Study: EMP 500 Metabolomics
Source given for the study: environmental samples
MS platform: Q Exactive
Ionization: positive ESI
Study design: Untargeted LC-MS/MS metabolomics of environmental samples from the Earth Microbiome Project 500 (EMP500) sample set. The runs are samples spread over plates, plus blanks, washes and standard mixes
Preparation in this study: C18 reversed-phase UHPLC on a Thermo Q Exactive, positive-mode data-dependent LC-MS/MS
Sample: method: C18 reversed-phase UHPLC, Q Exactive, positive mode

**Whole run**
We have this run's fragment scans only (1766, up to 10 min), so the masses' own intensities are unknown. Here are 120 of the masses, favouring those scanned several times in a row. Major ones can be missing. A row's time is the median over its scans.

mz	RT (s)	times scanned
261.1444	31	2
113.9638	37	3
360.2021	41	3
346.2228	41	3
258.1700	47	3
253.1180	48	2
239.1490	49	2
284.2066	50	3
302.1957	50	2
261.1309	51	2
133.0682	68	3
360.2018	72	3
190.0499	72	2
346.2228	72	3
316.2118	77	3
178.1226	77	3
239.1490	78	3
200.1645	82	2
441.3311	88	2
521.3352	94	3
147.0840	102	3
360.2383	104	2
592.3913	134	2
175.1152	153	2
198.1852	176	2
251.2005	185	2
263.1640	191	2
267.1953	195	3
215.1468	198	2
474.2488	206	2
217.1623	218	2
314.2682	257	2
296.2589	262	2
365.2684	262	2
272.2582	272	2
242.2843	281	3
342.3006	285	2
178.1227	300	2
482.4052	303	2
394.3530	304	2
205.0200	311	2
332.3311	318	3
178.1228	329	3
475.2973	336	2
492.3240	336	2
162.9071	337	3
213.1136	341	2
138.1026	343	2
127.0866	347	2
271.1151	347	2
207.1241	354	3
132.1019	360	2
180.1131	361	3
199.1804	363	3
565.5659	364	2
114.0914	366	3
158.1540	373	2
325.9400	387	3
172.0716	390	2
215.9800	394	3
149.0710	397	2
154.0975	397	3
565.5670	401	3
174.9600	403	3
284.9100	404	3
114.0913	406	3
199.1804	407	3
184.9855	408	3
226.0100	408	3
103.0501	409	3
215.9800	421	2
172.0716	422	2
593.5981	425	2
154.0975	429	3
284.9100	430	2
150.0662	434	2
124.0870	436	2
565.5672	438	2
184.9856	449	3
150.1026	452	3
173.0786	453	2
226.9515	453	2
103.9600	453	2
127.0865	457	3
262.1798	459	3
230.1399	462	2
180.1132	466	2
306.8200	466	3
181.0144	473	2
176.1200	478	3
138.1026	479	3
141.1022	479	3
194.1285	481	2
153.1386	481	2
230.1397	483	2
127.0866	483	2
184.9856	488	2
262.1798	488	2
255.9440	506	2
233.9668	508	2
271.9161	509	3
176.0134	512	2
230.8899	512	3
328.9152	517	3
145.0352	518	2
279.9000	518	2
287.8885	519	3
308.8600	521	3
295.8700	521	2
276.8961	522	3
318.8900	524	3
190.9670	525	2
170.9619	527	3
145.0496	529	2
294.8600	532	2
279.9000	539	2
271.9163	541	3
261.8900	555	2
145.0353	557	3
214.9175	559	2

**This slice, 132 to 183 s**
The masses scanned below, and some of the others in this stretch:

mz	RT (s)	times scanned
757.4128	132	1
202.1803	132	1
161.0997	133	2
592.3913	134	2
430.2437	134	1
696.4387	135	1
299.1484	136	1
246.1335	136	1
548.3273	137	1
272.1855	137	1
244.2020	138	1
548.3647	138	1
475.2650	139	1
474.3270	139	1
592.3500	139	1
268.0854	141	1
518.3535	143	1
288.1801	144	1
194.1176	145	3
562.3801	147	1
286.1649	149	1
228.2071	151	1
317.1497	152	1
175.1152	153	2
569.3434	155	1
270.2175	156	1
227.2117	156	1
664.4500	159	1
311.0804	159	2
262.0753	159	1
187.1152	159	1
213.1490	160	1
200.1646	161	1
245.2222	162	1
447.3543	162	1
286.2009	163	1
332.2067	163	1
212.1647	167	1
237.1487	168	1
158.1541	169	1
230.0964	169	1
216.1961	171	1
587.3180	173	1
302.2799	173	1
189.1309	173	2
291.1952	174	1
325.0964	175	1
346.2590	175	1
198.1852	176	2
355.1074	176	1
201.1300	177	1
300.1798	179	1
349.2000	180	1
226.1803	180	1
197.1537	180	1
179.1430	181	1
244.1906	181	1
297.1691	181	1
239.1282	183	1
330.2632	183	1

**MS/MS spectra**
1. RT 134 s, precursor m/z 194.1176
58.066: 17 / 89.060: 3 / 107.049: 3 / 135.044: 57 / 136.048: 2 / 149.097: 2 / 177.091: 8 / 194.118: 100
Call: C11H16NO2+; most likely C11H16NO2 as [M]+. No structure assigned. Estimated probability 0.87.
Structure candidates for C11H16NO2 [M]+, most likely first: (4-carboxyphenyl)methyl-trimethylazanium, C[N+](C)(C)Cc1ccc(C(=O)O)cc1, p=57%; (3-carboxyphenyl)methyl-trimethylazanium, C[N+](C)(C)Cc1cccc(C(=O)O)c1, p=6%; not listed, p=37%
Annotated peaks: m/z 194.118 C11H16NO2+ (precursor); m/z 177.091 C11H13O2+; m/z 135.044 C8H7O2+; m/z 107.049 C7H7O+; m/z 58.066 C3H8N+

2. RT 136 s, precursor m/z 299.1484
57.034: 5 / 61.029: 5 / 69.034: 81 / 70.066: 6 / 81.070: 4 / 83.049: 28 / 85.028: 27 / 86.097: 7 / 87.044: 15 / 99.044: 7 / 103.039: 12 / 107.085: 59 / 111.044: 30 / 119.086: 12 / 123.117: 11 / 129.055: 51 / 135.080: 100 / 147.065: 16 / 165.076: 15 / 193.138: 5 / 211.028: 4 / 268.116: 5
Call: C15H23O6+; most likely C15H22O6 as [M+H]+. No structure assigned. Estimated probability 0.97.
Structure candidates for C15H22O6 [M+H]+, most likely first: Cc1ccc(C2OCC(O)C(C(O)C(O)CO)O2)cc1C, p=14%; Cc1ccc(C2OC(CO)C(O)C(C(O)CO)O2)cc1C, p=11%; Cc1ccc(C2OCC(O)C(C(O)C(O)CO)O2)c(C)c1, p=5%; not listed, p=70%
Annotated peaks: m/z 165.076 C6H13O5+; m/z 147.065 C6H11O4+; m/z 135.080 C9H11O+; m/z 129.055 C6H9O3+; m/z 123.117 C9H15+; m/z 119.086 C9H11+; m/z 111.044 C6H7O2+; m/z 107.085 C8H11+; m/z 103.039 C4H7O3+; m/z 99.044 C5H7O2+; m/z 87.044 C4H7O2+; m/z 85.028 C4H5O2+; m/z 83.049 C5H7O+; m/z 81.070 C6H9+; m/z 69.034 C4H5O+; m/z 61.029 C2H5O2+; m/z 57.034 C3H5O+

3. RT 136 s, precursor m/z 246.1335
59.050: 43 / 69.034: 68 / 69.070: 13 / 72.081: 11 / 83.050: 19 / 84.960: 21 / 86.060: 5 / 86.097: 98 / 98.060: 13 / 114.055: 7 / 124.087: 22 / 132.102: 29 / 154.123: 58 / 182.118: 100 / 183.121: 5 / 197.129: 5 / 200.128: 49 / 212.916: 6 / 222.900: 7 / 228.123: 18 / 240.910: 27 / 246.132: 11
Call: C11H20NO5+; most likely C11H19NO5 as [M+H]+. No structure assigned. Estimated probability 0.99. Likely class: Carboxylic acids and derivatives.
Annotated peaks: m/z 246.132 C11H20NO5+ (precursor); m/z 228.123 C11H18NO4+; m/z 200.128 C10H18NO3+; m/z 182.118 C10H16NO2+; m/z 154.123 C9H16NO+; m/z 132.102 C6H14NO2+; m/z 114.055 C5H8NO2+; m/z 98.060 C5H8NO+; m/z 86.097 C5H12N+; m/z 86.060 C4H8NO+; m/z 83.050 C5H7O+; m/z 72.081 C4H10N+; m/z 69.070 C5H9+; m/z 69.034 C4H5O+; m/z 59.050 C3H7O+

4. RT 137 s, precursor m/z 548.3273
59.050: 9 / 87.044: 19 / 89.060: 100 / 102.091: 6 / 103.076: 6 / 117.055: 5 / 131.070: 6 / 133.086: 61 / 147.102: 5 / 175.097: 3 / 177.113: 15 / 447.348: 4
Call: C23H50NO13+; most likely C23H46O13 as [M+NH4]+. No structure assigned. Estimated probability 0.96. Likely class: Carboxylic acids and derivatives.
Structure candidates for C23H46O13 [M+NH4]+, most likely first: O=C(O)CCOCCOCCOCCOCCOCCOCCOCCOCCOCCOCCO, p=20%; COC(=O)COCCOCCOCCOCCOCCOCCOCCOCCOCCOCCO, p=12%; O=COCCOCCOCCOCCOCCOCCOCCOCCOCCOCCOCCO (in silico), p=11%; not listed, p=57%
Annotated peaks: m/z 177.113 C8H17O4+; m/z 147.102 C7H15O3+; m/z 133.086 C6H13O3+; m/z 131.070 C6H11O3+; m/z 117.055 C5H9O3+; m/z 103.076 C5H11O2+; m/z 89.060 C4H9O2+; m/z 87.044 C4H7O2+; m/z 59.050 C3H7O+

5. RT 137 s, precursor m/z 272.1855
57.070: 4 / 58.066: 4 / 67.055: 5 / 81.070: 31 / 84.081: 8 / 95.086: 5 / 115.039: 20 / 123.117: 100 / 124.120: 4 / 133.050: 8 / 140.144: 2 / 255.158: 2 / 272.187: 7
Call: Composition C14H26NO4+; not identified further. Estimated probability 1.00.
Annotated peaks: m/z 272.187 C14H26NO4+ (precursor); m/z 133.050 C5H9O4+; m/z 123.117 C9H15+; m/z 115.039 C5H7O3+; m/z 95.086 C7H11+; m/z 84.081 C5H10N+; m/z 81.070 C6H9+; m/z 67.055 C5H7+; m/z 57.070 C4H9+

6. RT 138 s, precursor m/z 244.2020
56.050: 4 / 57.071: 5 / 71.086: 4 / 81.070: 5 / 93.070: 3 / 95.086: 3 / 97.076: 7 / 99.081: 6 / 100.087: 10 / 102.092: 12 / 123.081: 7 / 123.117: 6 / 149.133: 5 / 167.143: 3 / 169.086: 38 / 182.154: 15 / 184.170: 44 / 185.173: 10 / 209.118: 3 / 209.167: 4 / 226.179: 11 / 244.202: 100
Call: Fragments with one fitting formula: 123.117 C9H15+, 102.092 C5H12NO+, 97.076 C5H9N2+, 95.086 C7H11+, 93.070 C7H9+, 81.070 C6H9+, 71.086 C5H11+, 57.071 C4H9+, 56.050 C3H6N+.

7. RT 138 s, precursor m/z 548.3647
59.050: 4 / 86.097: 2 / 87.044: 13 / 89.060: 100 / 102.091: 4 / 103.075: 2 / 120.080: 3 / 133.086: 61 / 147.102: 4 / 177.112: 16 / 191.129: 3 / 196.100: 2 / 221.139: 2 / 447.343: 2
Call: C24H54NO12+; most likely C24H50O12 as [M+NH4]+. No structure assigned. Estimated probability 0.92. Likely class: Organooxygen compounds.
Structure candidates for C24H50O12 [M+NH4]+, most likely first: CCOCCOCCOCCOCCOCCOCCOCCOCCOCCOCCOCCO (in silico), p=13%; not listed, p=87%
Annotated peaks: m/z 177.112 C8H17O4+; m/z 133.086 C6H13O3+; m/z 89.060 C4H9O2+; m/z 87.044 C4H7O2+

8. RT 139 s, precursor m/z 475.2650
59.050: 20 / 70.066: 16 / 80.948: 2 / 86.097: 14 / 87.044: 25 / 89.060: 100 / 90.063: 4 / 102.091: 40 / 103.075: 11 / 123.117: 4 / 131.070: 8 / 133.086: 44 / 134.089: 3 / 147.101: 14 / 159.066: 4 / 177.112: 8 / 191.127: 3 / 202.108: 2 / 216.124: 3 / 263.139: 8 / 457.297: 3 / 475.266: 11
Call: Fragments with one fitting formula: 89.060 C4H9O2+, 87.044 C4H7O2+, 86.097 C5H12N+, 70.066 C4H8N+, 59.050 C3H7O+. Often a marker: 89.060 (polyethylene glycol unit), 70.066 (proline immonium); isomers are possible. Formula candidates: C22H39N2O9+ 0.20.

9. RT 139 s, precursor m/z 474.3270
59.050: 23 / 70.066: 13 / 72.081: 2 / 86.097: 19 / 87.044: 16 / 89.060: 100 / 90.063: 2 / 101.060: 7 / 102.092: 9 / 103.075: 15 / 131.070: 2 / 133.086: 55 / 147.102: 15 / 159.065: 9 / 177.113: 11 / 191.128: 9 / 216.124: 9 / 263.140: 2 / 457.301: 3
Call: C21H48NO10+; most likely C21H44O10 as [M+NH4]+. No structure assigned. Estimated probability 0.97. Likely class: Organooxygen compounds.
Structure candidates for C21H44O10 [M+NH4]+, most likely first: CCOCCOCCOCCOCCOCCOCCOCCOCCOCCOC, p=12%; not listed, p=88%
Annotated peaks: m/z 216.124 C10H18NO4+; m/z 191.128 C9H19O4+; m/z 177.113 C8H17O4+; m/z 159.065 C7H11O4+; m/z 147.102 C7H15O3+; m/z 133.086 C6H13O3+; m/z 103.075 C5H11O2+; m/z 101.060 C5H9O2+; m/z 89.060 C4H9O2+; m/z 87.044 C4H7O2+; m/z 59.050 C3H7O+

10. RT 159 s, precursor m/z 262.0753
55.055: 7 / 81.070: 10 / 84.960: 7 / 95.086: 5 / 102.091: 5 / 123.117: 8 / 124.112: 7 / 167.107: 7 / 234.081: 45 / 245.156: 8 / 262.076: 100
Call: Losses from the precursor: CO to 234.081. Fragments with one fitting formula: 124.112 C8H14N+, 123.117 C9H15+, 95.086 C7H11+, 81.070 C6H9+, 55.055 C4H7+.

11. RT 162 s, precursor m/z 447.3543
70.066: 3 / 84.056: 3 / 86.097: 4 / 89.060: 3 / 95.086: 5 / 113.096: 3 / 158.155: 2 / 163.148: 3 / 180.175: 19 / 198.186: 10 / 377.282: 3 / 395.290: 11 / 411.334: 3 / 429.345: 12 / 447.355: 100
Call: Losses from the precursor: H2O to 429.345, 2 H2O to 411.334. Fragments with one fitting formula: 163.148 C12H19+, 158.155 C9H20NO+, 95.086 C7H11+, 89.060 C4H9O2+, 86.097 C5H12N+, 84.056 C3H6N3+, 70.066 C4H8N+. Often a marker: 86.097 (leucine or isoleucine immonium), 70.066 (proline immonium); isomers are possible. Formula candidates: C22H47N4O5+ 0.22.

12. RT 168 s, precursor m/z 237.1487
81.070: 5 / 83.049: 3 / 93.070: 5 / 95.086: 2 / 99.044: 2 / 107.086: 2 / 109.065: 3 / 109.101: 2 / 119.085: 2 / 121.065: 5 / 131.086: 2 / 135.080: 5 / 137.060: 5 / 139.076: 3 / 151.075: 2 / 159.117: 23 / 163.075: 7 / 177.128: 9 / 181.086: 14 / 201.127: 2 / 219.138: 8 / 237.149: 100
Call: Composition C14H21O3+; not identified further. Estimated probability 0.99.
Annotated peaks: m/z 237.149 C14H21O3+ (precursor); m/z 219.138 C14H19O2+; m/z 201.127 C14H17O+; m/z 181.086 C10H13O3+; m/z 177.128 C12H17O+; m/z 163.075 C10H11O2+; m/z 159.117 C12H15+; m/z 151.075 C9H11O2+; m/z 139.076 C8H11O2+; m/z 137.060 C8H9O2+; m/z 135.080 C9H11O+; m/z 131.086 C10H11+; m/z 121.065 C8H9O+; m/z 119.085 C9H11+; m/z 109.101 C8H13+; m/z 109.065 C7H9O+; m/z 107.086 C8H11+; m/z 99.044 C5H7O2+; m/z 95.086 C7H11+; m/z 93.070 C7H9+; m/z 83.049 C5H7O+; m/z 81.070 C6H9+

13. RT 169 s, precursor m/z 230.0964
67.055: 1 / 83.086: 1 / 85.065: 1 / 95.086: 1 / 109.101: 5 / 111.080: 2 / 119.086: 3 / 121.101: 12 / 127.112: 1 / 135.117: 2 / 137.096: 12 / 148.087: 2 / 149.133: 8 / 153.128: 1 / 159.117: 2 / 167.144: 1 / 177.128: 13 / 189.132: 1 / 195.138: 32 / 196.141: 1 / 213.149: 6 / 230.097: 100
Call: Ion formula probably C9H16N3O2S+. This scan alone may not settle the call.

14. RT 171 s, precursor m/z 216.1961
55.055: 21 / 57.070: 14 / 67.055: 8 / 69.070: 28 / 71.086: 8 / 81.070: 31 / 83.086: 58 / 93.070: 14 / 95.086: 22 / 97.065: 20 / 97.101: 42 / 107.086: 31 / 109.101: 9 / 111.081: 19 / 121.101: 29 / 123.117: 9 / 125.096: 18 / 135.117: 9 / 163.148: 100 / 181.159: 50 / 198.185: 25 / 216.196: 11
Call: Composition C12H26NO2+; not identified further. Estimated probability 1.00. Likely class: Fatty Acyls.
Annotated peaks: m/z 216.196 C12H26NO2+ (precursor); m/z 198.185 C12H24NO+; m/z 181.159 C12H21O+; m/z 163.148 C12H19+; m/z 135.117 C10H15+; m/z 123.117 C9H15+; m/z 121.101 C9H13+; m/z 111.081 C7H11O+; m/z 109.101 C8H13+; m/z 107.086 C8H11+; m/z 97.101 C7H13+; m/z 97.065 C6H9O+; m/z 95.086 C7H11+; m/z 93.070 C7H9+; m/z 83.086 C6H11+; m/z 81.070 C6H9+; m/z 71.086 C5H11+; m/z 69.070 C5H9+; m/z 67.055 C5H7+; m/z 57.070 C4H9+; m/z 55.055 C4H7+

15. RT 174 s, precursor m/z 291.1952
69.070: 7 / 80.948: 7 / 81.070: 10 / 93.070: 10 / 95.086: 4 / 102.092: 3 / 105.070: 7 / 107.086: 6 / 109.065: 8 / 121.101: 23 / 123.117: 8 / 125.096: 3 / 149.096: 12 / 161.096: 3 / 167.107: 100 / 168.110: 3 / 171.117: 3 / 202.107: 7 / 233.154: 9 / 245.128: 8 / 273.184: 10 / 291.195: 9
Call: Composition C18H27O3+; not identified further. Estimated probability 1.00.
Annotated peaks: m/z 291.195 C18H27O3+ (precursor); m/z 273.184 C18H25O2+; m/z 233.154 C15H21O2+; m/z 167.107 C10H15O2+; m/z 149.096 C10H13O+; m/z 123.117 C9H15+; m/z 121.101 C9H13+; m/z 109.065 C7H9O+; m/z 107.086 C8H11+; m/z 105.070 C8H9+; m/z 93.070 C7H9+; m/z 81.070 C6H9+; m/z 69.070 C5H9+

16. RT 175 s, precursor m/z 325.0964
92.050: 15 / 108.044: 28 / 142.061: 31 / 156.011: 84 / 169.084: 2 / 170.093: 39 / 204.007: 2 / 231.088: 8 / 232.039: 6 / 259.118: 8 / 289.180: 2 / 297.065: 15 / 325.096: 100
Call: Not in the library, but it fragments like sulfacytine (CCn1ccc(NS(=O)(=O)c2ccc(N)cc2)nc1=O) offset by +30.0106 = +CH2O. Ion C13H17N4O4S+, neutral C13H16N4O4S. Treat the relationship as a lead only.
Annotated peaks: m/z 325.096 C13H17N4O4S+ (precursor); m/z 170.093 C7H12N3O2+; m/z 156.011 C6H6NO2S+; m/z 142.061 C5H8N3O2+; m/z 108.044 C6H6NO+; m/z 92.050 C6H6N+

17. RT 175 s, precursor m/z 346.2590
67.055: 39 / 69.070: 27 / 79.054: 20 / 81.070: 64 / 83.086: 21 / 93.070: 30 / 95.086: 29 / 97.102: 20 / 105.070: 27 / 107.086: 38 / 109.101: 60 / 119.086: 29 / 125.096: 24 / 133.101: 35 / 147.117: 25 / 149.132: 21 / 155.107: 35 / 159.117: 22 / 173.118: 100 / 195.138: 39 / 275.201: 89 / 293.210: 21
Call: C18H36NO5+; most likely C18H32O5 as [M+NH4]+. No structure assigned. Estimated probability 0.98. Likely class: Fatty Acyls.
Annotated peaks: m/z 293.210 C18H29O3+; m/z 275.201 C18H27O2+; m/z 173.118 C9H17O3+; m/z 159.117 C12H15+; m/z 155.107 C9H15O2+; m/z 149.132 C11H17+; m/z 147.117 C11H15+; m/z 133.101 C10H13+; m/z 125.096 C8H13O+; m/z 119.086 C9H11+; m/z 109.101 C8H13+; m/z 107.086 C8H11+; m/z 105.070 C8H9+; m/z 97.102 C7H13+; m/z 95.086 C7H11+; m/z 93.070 C7H9+; m/z 83.086 C6H11+; m/z 81.070 C6H9+; m/z 79.054 C6H7+; m/z 69.070 C5H9+; m/z 67.055 C5H7+

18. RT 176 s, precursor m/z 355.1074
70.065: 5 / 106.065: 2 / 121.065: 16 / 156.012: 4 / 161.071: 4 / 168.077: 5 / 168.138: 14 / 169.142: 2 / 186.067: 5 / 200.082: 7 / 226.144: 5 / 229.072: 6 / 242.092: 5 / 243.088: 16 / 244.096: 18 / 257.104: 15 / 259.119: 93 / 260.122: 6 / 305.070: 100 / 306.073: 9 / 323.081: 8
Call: C14H19N4O5S+; most likely C14H18N4O5S as [M+H]+. No structure assigned. Estimated probability 0.96.
Annotated peaks: m/z 323.081 C13H15N4O4S+; m/z 305.070 C13H13N4O3S+; m/z 259.119 C13H15N4O2+; m/z 257.104 C13H13N4O2+; m/z 244.096 C12H12N4O2+•; m/z 243.088 C12H11N4O2+; m/z 242.092 C13H12N3O2+; m/z 229.072 C11H9N4O2+; m/z 200.082 C11H10N3O+; m/z 186.067 C10H8N3O+; m/z 168.077 C7H10N3O2+; m/z 161.071 C9H9N2O+; m/z 156.012 C6H6NO2S+; m/z 121.065 C8H9O+; m/z 70.065 C4H8N+

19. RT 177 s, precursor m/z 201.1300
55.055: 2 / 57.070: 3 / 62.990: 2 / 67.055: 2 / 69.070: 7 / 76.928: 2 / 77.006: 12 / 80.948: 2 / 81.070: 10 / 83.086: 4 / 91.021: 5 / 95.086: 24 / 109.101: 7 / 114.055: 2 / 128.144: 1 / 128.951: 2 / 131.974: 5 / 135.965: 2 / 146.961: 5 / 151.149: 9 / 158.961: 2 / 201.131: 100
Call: Composition C11H21OS+; not identified further. Estimated probability 0.99.
Annotated peaks: m/z 201.131 C11H21OS+ (precursor); m/z 151.149 C11H19+; m/z 109.101 C8H13+; m/z 95.086 C7H11+; m/z 91.021 C3H7OS+; m/z 83.086 C6H11+; m/z 81.070 C6H9+; m/z 77.006 C2H5OS+; m/z 69.070 C5H9+; m/z 67.055 C5H7+; m/z 62.990 CH3OS+; m/z 57.070 C4H9+; m/z 55.055 C4H7+

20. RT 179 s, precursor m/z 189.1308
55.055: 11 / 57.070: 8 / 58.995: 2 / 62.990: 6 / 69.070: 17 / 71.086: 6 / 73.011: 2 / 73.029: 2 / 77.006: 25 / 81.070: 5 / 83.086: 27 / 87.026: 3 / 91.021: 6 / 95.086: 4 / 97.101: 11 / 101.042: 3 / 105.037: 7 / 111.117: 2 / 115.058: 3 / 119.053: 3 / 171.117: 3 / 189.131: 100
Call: C10H21OS+; most likely C10H20OS as [M+H]+. No structure assigned. Estimated probability 0.91.
Annotated peaks: m/z 189.131 C10H21OS+ (precursor); m/z 119.053 C5H11OS+; m/z 115.058 C6H11S+; m/z 111.117 C8H15+; m/z 105.037 C4H9OS+; m/z 101.042 C5H9S+; m/z 97.101 C7H13+; m/z 95.086 C7H11+; m/z 91.021 C3H7OS+; m/z 87.026 C4H7S+; m/z 83.086 C6H11+; m/z 81.070 C6H9+; m/z 77.006 C2H5OS+; m/z 73.011 C3H5S+; m/z 71.086 C5H11+; m/z 69.070 C5H9+; m/z 62.990 CH3OS+; m/z 58.995 C2H3S+; m/z 57.070 C4H9+; m/z 55.055 C4H7+

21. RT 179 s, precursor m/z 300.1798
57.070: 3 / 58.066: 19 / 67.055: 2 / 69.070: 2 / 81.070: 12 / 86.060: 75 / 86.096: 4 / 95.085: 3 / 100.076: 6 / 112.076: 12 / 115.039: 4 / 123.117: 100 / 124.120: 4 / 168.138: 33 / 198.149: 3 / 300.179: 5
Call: Composition C15H26NO5+; not identified further. Estimated probability 1.00.
Annotated peaks: m/z 300.179 C15H26NO5+ (precursor); m/z 168.138 C10H18NO+; m/z 123.117 C9H15+; m/z 112.076 C6H10NO+; m/z 100.076 C5H10NO+; m/z 86.060 C4H8NO+; m/z 81.070 C6H9+; m/z 58.066 C3H8N+

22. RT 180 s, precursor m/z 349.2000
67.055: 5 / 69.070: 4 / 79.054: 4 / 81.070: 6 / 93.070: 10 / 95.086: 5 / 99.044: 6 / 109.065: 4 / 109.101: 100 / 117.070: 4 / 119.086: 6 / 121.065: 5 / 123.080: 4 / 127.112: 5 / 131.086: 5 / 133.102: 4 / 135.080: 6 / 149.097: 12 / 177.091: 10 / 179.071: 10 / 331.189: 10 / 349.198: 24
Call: Composition C20H29O5+; not identified further. Estimated probability 1.00.
Annotated peaks: m/z 349.198 C20H29O5+ (precursor); m/z 331.189 C20H27O4+; m/z 179.071 C10H11O3+; m/z 177.091 C11H13O2+; m/z 149.097 C10H13O+; m/z 135.080 C9H11O+; m/z 131.086 C10H11+; m/z 127.112 C8H15O+; m/z 121.065 C8H9O+; m/z 119.086 C9H11+; m/z 117.070 C9H9+; m/z 109.101 C8H13+; m/z 109.065 C7H9O+; m/z 99.044 C5H7O2+; m/z 95.086 C7H11+; m/z 93.070 C7H9+; m/z 81.070 C6H9+; m/z 79.054 C6H7+; m/z 67.055 C5H7+

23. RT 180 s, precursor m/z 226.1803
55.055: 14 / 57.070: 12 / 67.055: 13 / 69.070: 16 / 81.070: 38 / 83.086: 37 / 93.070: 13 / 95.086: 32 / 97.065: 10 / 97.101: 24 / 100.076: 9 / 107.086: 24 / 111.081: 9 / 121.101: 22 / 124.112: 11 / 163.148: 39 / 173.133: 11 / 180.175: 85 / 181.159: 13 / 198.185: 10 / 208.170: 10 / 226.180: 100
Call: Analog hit: FA 13:1;O2 | [M+H-H2O]+ | delta -0.9840 | +HN -O. That gives C13H24NO2+. Most simply O replaced by NH (such as acid to amide), position undetermined. The link is tentative.
Annotated peaks: m/z 226.180 C13H24NO2+ (precursor); m/z 181.159 C12H21O+; m/z 180.175 C12H22N+; m/z 163.148 C12H19+; m/z 124.112 C8H14N+; m/z 121.101 C9H13+; m/z 111.081 C7H11O+; m/z 107.086 C8H11+; m/z 100.076 C5H10NO+; m/z 97.101 C7H13+; m/z 97.065 C6H9O+; m/z 95.086 C7H11+; m/z 93.070 C7H9+; m/z 83.086 C6H11+; m/z 81.070 C6H9+; m/z 69.070 C5H9+; m/z 67.055 C5H7+; m/z 57.070 C4H9+; m/z 55.055 C4H7+

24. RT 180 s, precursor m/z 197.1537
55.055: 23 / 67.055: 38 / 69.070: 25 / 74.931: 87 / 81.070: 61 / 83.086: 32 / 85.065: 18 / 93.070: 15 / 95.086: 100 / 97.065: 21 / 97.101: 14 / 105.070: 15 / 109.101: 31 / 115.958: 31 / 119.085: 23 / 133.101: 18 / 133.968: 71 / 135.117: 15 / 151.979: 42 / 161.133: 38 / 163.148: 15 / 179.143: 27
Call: Composition C12H21O2+; not identified further. Estimated probability 1.00.
Annotated peaks: m/z 179.143 C12H19O+; m/z 161.133 C12H17+; m/z 135.117 C10H15+; m/z 133.101 C10H13+; m/z 119.085 C9H11+; m/z 109.101 C8H13+; m/z 105.070 C8H9+; m/z 97.101 C7H13+; m/z 97.065 C6H9O+; m/z 95.086 C7H11+; m/z 93.070 C7H9+; m/z 85.065 C5H9O+; m/z 83.086 C6H11+; m/z 81.070 C6H9+; m/z 69.070 C5H9+; m/z 67.055 C5H7+; m/z 55.055 C4H7+

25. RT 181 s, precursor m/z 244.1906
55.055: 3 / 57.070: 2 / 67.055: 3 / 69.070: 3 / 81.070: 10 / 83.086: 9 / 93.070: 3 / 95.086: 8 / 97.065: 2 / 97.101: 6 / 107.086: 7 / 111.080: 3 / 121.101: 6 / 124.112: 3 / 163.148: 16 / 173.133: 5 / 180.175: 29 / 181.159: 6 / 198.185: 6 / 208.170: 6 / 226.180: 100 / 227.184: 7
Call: C13H26NO3+; most likely C13H25NO3 as [M+H]+. No structure assigned. Estimated probability 0.99. Likely class: Fatty Acyls.
Structure candidates for C13H25NO3 [M+H]+, most likely first: 13-amino-13-oxotridecanoic acid, NC(=O)CCCCCCCCCCCC(=O)O (in silico), p=21%; not listed, p=79%
Annotated peaks: m/z 226.180 C13H24NO2+; m/z 208.170 C13H22NO+; m/z 198.185 C12H24NO+; m/z 181.159 C12H21O+; m/z 180.175 C12H22N+; m/z 173.133 C13H17+; m/z 163.148 C12H19+; m/z 121.101 C9H13+; m/z 107.086 C8H11+; m/z 97.101 C7H13+; m/z 95.086 C7H11+; m/z 83.086 C6H11+; m/z 81.070 C6H9+

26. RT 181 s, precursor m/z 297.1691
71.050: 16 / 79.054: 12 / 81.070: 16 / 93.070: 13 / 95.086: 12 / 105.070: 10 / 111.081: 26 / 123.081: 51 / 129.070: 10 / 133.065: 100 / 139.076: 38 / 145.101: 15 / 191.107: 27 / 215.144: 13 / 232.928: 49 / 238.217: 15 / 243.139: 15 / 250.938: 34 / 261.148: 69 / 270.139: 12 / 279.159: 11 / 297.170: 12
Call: Composition C16H25O5+; not identified further. Estimated probability 0.96.
Structure candidates for C16H24O5 [M+H]+, most likely first: CC(C)=CCC12OC1C1OC(C(C)(C)O)CC1(O)CC2=O, p=7%; CC(C)=CCC12OC1C1OC(C(C)(C)O)CC13OC3C2O, p=3%; not listed, p=90%
Annotated peaks: m/z 297.170 C16H25O5+ (precursor); m/z 279.159 C16H23O4+; m/z 261.148 C16H21O3+; m/z 243.139 C16H19O2+; m/z 215.144 C15H19O+; m/z 191.107 C12H15O2+; m/z 145.101 C11H13+; m/z 139.076 C8H11O2+; m/z 133.065 C9H9O+; m/z 129.070 C10H9+; m/z 123.081 C8H11O+; m/z 111.081 C7H11O+; m/z 105.070 C8H9+; m/z 95.086 C7H11+; m/z 93.070 C7H9+; m/z 81.070 C6H9+; m/z 79.054 C6H7+; m/z 71.050 C4H7O+

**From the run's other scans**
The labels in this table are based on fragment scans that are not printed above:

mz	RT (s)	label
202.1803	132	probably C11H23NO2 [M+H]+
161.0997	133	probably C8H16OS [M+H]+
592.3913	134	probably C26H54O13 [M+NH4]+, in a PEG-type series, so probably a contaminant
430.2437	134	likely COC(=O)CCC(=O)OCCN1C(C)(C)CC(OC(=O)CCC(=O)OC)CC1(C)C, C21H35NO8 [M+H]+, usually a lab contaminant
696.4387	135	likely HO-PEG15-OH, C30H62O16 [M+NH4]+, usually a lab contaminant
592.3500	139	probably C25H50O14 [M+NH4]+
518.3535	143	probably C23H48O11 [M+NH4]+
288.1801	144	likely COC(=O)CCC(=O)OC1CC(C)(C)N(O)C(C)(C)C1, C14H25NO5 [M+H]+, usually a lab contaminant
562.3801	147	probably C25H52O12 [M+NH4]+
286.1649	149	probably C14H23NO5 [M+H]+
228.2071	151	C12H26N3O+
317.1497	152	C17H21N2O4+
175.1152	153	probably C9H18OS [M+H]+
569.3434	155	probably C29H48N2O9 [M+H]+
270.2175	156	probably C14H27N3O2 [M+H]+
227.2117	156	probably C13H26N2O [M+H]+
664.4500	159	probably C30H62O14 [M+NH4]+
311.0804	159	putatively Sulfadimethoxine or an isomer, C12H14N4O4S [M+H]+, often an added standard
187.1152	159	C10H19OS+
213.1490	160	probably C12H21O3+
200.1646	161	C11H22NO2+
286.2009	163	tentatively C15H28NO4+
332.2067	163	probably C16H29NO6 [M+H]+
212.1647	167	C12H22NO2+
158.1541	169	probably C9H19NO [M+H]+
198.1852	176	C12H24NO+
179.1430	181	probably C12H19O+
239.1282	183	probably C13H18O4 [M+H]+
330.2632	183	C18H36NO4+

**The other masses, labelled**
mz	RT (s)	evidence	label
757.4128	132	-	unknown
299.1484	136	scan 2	probably C15H22O6 [M+H]+
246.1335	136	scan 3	probably C11H19NO5 [M+H]+
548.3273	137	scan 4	probably C23H46O13 [M+NH4]+
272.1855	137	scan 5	C14H26NO4+
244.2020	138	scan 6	unknown
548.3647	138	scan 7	probably C24H50O12 [M+NH4]+, in a PEG-type series, so probably a contaminant
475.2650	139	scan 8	unknown
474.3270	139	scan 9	probably C21H44O10 [M+NH4]+
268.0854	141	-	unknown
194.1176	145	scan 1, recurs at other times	probably C11H16NO2 [M]+ (perhaps background, or a peak's tail)
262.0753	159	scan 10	unknown
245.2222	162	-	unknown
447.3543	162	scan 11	unknown
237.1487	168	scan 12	C14H21O3+
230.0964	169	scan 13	tentatively C9H16N3O2S+
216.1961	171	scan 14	C12H26NO2+
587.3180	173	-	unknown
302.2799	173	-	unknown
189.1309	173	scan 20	probably C10H20OS [M+H]+
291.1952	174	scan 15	C18H27O3+
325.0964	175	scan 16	C13H17N4O4S+
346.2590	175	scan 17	probably C18H32O5 [M+NH4]+
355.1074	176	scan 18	probably C14H18N4O5S [M+H]+
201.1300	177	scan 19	C11H21OS+
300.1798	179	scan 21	C15H26NO5+
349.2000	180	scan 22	C20H29O5+
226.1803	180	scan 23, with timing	probably [M+H-H2O]+ of the molecule that gives 244.1906 (C13H25NO3)
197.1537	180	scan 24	C12H21O2+
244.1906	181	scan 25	probably C13H25NO3 [M+H]+
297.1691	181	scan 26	C16H25O5+

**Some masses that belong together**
- At 181 s, 2 masses probably come from one molecule, C13H25NO3: 244.1906 [M+H]+ and 226.1803 [M+H-H2O]+.